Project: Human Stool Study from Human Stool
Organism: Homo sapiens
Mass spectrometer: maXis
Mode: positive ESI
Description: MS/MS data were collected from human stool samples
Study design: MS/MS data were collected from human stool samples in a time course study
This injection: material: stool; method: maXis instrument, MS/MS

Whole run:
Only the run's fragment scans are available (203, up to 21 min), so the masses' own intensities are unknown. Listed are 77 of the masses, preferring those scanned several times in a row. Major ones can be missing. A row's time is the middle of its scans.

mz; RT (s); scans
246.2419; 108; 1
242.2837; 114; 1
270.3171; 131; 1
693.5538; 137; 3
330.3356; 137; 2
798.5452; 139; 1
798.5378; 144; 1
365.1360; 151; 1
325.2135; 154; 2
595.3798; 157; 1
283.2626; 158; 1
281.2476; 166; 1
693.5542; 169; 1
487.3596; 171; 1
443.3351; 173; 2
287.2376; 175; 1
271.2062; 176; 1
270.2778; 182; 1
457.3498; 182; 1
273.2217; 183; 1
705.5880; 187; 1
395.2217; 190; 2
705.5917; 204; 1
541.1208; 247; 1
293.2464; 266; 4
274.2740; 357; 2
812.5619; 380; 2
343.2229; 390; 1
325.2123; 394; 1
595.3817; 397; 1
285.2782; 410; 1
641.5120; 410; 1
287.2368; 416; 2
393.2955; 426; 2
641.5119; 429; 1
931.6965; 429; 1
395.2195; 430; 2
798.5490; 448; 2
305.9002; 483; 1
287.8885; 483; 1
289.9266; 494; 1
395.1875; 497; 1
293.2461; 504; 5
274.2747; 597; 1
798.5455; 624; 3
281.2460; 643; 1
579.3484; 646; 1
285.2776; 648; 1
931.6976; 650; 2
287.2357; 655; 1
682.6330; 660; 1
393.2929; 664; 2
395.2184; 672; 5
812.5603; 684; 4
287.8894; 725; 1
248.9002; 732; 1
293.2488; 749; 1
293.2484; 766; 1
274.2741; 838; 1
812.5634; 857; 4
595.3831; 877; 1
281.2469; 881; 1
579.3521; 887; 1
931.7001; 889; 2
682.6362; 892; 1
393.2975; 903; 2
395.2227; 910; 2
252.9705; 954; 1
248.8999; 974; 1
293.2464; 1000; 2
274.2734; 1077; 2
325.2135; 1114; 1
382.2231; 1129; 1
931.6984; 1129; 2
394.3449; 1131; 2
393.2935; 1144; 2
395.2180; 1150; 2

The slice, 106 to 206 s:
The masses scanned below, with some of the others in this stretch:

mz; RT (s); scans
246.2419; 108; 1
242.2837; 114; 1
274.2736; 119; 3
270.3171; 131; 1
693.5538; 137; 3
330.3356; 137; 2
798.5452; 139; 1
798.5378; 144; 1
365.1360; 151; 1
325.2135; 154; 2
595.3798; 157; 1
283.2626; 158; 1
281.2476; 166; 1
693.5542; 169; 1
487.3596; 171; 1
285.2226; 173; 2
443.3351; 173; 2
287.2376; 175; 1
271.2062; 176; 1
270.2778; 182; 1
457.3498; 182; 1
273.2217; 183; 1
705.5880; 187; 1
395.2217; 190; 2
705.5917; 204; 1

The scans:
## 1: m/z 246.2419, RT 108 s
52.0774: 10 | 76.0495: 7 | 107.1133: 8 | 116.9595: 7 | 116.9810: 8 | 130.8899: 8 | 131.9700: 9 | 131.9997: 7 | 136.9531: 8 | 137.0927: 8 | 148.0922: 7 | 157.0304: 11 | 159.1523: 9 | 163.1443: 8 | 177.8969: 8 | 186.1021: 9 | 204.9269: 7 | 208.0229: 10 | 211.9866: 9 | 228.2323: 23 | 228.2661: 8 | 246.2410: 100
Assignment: Ion formula probably C14H32NO2+.

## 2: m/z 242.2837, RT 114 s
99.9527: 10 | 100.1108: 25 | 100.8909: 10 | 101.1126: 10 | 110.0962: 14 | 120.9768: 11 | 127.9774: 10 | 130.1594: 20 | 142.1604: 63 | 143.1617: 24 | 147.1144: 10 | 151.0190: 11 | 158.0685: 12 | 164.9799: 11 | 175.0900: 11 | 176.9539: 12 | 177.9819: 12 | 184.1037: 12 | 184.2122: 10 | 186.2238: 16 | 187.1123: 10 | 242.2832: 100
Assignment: Ion formula probably C16H36N+.

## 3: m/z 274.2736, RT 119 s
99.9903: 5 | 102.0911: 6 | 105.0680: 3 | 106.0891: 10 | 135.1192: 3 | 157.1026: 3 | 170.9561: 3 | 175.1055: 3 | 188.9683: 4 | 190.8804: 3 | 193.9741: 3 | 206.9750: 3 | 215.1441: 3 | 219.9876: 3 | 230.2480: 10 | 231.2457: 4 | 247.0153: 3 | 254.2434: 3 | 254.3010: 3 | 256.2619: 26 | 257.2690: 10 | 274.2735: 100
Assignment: Ion formula probably C16H36NO2+.

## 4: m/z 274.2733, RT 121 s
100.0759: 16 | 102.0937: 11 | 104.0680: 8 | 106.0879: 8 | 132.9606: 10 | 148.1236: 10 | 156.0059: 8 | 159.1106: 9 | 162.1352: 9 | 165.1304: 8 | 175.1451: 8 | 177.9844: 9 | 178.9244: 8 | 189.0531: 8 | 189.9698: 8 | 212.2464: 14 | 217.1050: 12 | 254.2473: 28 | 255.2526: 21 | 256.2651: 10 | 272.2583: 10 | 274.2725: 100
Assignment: Ion formula probably C16H36NO2+.

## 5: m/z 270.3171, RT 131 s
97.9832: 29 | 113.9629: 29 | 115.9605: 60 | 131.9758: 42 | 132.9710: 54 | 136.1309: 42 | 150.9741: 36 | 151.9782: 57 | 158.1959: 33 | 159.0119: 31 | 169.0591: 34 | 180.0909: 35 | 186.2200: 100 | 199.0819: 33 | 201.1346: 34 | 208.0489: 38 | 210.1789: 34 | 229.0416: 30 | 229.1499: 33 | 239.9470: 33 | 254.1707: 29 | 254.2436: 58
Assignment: Ion formula probably C18H40N+. A better scan would help confirm this. Some main peaks are unassigned, so the spectrum may be mixed.

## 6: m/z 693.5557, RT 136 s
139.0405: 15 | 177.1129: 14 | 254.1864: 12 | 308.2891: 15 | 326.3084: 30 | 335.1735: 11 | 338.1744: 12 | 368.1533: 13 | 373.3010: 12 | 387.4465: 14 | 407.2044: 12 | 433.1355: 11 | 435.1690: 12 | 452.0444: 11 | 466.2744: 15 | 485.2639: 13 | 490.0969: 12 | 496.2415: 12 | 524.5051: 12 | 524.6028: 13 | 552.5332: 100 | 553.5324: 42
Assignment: Losses from the precursor: C2H8NO4P to 552.5332. Tentative formulas, best first: C44H73N2O4+ 0.09. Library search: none.

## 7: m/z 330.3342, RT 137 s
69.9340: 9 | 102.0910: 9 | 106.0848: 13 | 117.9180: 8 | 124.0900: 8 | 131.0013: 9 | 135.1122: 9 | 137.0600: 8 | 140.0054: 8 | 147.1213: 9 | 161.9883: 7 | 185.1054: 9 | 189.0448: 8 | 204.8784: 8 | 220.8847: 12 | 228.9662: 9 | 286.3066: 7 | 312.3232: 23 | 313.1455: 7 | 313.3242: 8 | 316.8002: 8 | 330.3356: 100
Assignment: Ion formula probably C20H44NO2+. A better scan would help confirm this.

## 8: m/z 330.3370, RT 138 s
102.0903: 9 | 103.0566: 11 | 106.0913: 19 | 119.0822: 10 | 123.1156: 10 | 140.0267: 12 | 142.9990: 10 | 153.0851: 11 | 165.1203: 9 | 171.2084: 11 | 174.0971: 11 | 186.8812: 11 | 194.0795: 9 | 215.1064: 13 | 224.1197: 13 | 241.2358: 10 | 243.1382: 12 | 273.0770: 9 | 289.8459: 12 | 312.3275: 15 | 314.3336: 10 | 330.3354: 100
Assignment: Ion formula probably C20H44NO2+.

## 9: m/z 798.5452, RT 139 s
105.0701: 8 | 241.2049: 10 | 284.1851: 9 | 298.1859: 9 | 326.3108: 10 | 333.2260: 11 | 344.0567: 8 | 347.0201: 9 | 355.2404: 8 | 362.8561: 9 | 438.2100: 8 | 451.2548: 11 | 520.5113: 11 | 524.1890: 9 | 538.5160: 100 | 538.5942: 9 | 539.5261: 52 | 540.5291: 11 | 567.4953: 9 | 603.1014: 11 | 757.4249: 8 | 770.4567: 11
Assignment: A weak lead: PI-Cer 34:0;O3, C40H80NO12P, [M+H]+.
Peak assignments:
  105.0701 = C8H9+
  284.1851 = C15H26NO4+
  298.1859 = C12H28NO7+
  333.2260 = C17H33O6+
  520.5113 = C34H66NO2+
  538.5942 = C36H76NO+

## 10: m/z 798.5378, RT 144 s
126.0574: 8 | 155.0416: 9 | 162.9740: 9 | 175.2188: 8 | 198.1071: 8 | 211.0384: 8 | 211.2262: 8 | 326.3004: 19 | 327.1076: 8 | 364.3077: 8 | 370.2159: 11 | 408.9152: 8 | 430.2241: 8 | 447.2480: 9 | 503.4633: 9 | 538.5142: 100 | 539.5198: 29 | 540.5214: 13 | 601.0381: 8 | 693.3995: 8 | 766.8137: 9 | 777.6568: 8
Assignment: A weak lead: SHexCer 34:0;O3, C40H79NO12S, [M+H]+.
Peak assignments:
  211.0384 = C13H7O3+
  447.2480 = C18H39O12+
  503.4633 = C30H63O5+

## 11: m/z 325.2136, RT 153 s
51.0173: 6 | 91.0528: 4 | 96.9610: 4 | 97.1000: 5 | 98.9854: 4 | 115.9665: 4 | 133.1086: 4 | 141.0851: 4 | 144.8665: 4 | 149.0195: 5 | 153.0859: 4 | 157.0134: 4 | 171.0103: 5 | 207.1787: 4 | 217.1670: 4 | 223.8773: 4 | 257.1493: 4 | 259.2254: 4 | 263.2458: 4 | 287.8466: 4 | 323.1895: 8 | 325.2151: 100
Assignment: The ion is C20H30NaO2+. This ion alone may not settle the call.

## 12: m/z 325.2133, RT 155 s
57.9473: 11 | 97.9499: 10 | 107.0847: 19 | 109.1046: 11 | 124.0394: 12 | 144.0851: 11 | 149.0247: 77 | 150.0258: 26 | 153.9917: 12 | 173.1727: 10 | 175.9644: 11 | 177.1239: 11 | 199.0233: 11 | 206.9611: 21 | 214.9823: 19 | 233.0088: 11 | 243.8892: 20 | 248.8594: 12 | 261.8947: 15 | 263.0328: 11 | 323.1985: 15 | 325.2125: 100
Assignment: The ion is C20H30NaO2+. This ion alone may not settle the call. Some main peaks are unassigned, so the spectrum may be mixed.

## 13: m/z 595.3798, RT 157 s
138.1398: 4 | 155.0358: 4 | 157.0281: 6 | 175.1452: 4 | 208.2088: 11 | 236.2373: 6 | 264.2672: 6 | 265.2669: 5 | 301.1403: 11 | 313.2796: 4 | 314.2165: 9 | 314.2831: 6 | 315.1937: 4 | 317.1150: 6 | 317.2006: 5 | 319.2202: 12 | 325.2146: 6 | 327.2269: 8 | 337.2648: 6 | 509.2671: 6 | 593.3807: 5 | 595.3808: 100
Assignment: The ion is C31H56NaO9+. This ion alone may not settle the call.

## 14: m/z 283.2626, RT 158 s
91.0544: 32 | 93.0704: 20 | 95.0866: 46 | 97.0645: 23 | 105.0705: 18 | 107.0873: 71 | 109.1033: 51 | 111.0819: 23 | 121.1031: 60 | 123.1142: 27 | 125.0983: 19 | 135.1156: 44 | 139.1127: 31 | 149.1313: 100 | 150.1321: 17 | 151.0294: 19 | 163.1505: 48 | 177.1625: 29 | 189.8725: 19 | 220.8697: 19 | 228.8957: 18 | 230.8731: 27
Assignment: The ion is C18H35O2+. A better scan would help confirm this. Some main peaks are unassigned, so the spectrum may be mixed.

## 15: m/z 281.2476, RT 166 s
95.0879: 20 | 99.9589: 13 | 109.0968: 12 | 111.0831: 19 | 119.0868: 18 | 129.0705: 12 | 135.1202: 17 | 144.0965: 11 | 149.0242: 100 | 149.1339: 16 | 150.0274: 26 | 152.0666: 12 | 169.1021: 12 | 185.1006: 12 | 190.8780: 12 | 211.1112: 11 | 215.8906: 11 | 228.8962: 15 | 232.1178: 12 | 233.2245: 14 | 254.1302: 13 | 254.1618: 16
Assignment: Ion formula probably C18H33O2+. This ion alone may not settle the call. Some main peaks are unassigned, so the spectrum may be mixed.

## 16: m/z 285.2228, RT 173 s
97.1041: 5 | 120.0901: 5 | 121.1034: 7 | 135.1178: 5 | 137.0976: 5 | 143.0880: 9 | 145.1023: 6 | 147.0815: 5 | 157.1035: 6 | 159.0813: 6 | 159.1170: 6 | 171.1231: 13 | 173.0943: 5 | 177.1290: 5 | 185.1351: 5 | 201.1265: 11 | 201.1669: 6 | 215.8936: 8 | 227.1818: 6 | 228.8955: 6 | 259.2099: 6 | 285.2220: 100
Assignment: The ion is C20H29O+. A better scan would help confirm this.

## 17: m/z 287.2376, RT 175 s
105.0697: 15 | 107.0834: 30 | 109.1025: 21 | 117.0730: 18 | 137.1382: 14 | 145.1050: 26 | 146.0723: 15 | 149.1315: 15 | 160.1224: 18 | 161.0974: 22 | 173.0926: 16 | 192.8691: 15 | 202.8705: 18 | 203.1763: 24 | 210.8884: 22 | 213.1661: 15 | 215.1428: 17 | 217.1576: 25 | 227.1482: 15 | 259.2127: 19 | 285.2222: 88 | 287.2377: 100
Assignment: The ion is C20H31O+.

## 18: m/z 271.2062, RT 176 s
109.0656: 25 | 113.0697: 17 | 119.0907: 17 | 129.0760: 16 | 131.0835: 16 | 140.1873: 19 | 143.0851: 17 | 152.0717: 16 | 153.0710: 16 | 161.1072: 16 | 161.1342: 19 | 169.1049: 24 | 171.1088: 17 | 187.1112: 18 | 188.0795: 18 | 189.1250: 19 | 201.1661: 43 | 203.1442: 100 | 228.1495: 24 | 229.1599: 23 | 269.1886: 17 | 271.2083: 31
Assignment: Ion formula probably C19H27O+. Some main peaks are unassigned, so the spectrum may be mixed.

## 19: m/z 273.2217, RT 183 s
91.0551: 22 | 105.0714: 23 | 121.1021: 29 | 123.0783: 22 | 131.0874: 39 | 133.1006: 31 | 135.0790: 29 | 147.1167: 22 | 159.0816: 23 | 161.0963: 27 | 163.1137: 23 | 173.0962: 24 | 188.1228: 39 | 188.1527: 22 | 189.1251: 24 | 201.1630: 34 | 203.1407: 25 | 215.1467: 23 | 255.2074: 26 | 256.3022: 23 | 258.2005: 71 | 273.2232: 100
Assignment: Ion formula probably C19H29O+.

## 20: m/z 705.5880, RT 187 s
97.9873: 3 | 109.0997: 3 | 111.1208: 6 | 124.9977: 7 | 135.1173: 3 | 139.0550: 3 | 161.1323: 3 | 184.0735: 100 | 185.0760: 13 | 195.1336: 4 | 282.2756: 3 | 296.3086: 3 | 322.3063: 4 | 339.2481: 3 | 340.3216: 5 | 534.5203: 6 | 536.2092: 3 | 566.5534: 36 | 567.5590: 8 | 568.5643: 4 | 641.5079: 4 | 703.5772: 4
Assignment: SM 34:0;O2, C39H81N2O6P, [M+H]+; sphingomyelin by its class-specific fragments.
Peak assignments:
  124.9977 = C4HN2O3+
  184.0735 = C5H15NO4P+
  340.3216 = C21H42NO2+
  534.5203 = C35H68NO2+
  566.5534 = C36H72NO3+

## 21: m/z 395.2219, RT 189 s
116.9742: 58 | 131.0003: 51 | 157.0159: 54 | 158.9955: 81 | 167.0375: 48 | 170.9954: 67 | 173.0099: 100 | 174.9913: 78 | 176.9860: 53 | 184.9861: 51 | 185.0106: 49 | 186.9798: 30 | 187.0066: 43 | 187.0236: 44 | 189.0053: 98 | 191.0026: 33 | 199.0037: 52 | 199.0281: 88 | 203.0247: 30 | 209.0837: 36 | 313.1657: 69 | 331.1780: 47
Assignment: Likely metal adduct ion. A better scan would help confirm this.

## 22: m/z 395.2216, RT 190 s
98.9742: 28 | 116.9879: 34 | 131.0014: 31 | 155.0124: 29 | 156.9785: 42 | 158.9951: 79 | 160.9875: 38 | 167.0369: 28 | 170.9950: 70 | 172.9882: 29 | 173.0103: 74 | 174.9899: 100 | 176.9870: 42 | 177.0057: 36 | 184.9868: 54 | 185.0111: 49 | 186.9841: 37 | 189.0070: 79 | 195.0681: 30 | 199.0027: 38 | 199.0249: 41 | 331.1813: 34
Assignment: Likely metal adduct ion. A better scan would help confirm this.

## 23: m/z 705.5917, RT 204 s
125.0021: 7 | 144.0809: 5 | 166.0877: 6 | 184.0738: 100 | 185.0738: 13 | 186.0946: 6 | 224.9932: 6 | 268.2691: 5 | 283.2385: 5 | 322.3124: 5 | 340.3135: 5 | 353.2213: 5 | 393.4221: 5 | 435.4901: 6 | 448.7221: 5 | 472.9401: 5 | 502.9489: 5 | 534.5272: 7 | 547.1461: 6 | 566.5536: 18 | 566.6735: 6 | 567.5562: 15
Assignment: Lipid: SM 34:0;O2 (C39H81N2O6P, [M+H]+).
Peak assignments:
  144.0809 = C10H10N+
  166.0877 = C9H12NO2+
  283.2385 = C16H31N2O2+
  322.3124 = C21H40NO+
  393.4221 = C26H53N2+
  435.4901 = C31H63+
  534.5272 = C35H68NO2+
  566.5536 = C36H72NO3+

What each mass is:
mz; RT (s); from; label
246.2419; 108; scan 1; tentatively C14H32NO2+
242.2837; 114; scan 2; tentatively C16H36N+
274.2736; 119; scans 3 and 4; tentatively C16H36NO2+
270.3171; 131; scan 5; tentatively C18H40N+ (the spectrum may be mixed)
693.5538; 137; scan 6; unknown
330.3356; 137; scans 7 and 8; tentatively C20H44NO2+
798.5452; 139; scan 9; tentatively PI-Cer 34:0;O3, C40H80NO12P [M+H]+
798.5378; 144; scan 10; tentatively SHexCer 34:0;O3, C40H79NO12S [M+H]+
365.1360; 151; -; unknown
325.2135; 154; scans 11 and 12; probably C20H30NaO2+
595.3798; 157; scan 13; probably C31H56NaO9+
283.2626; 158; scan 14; probably C18H35O2+ (the spectrum may be mixed)
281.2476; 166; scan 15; tentatively C18H33O2+ (the spectrum may be mixed)
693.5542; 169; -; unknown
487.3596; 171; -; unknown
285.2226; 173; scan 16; probably C20H29O+
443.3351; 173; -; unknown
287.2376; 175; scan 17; probably C20H31O+
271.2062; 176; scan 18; tentatively C19H27O+ (the spectrum may be mixed)
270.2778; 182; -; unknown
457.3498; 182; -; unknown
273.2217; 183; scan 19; tentatively C19H29O+
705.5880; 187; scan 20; SM 34:0;O2, C39H81N2O6P [M+H]+
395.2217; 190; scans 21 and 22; probably a metal adduct ion
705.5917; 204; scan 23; SM 34:0;O2, C39H81N2O6P [M+H]+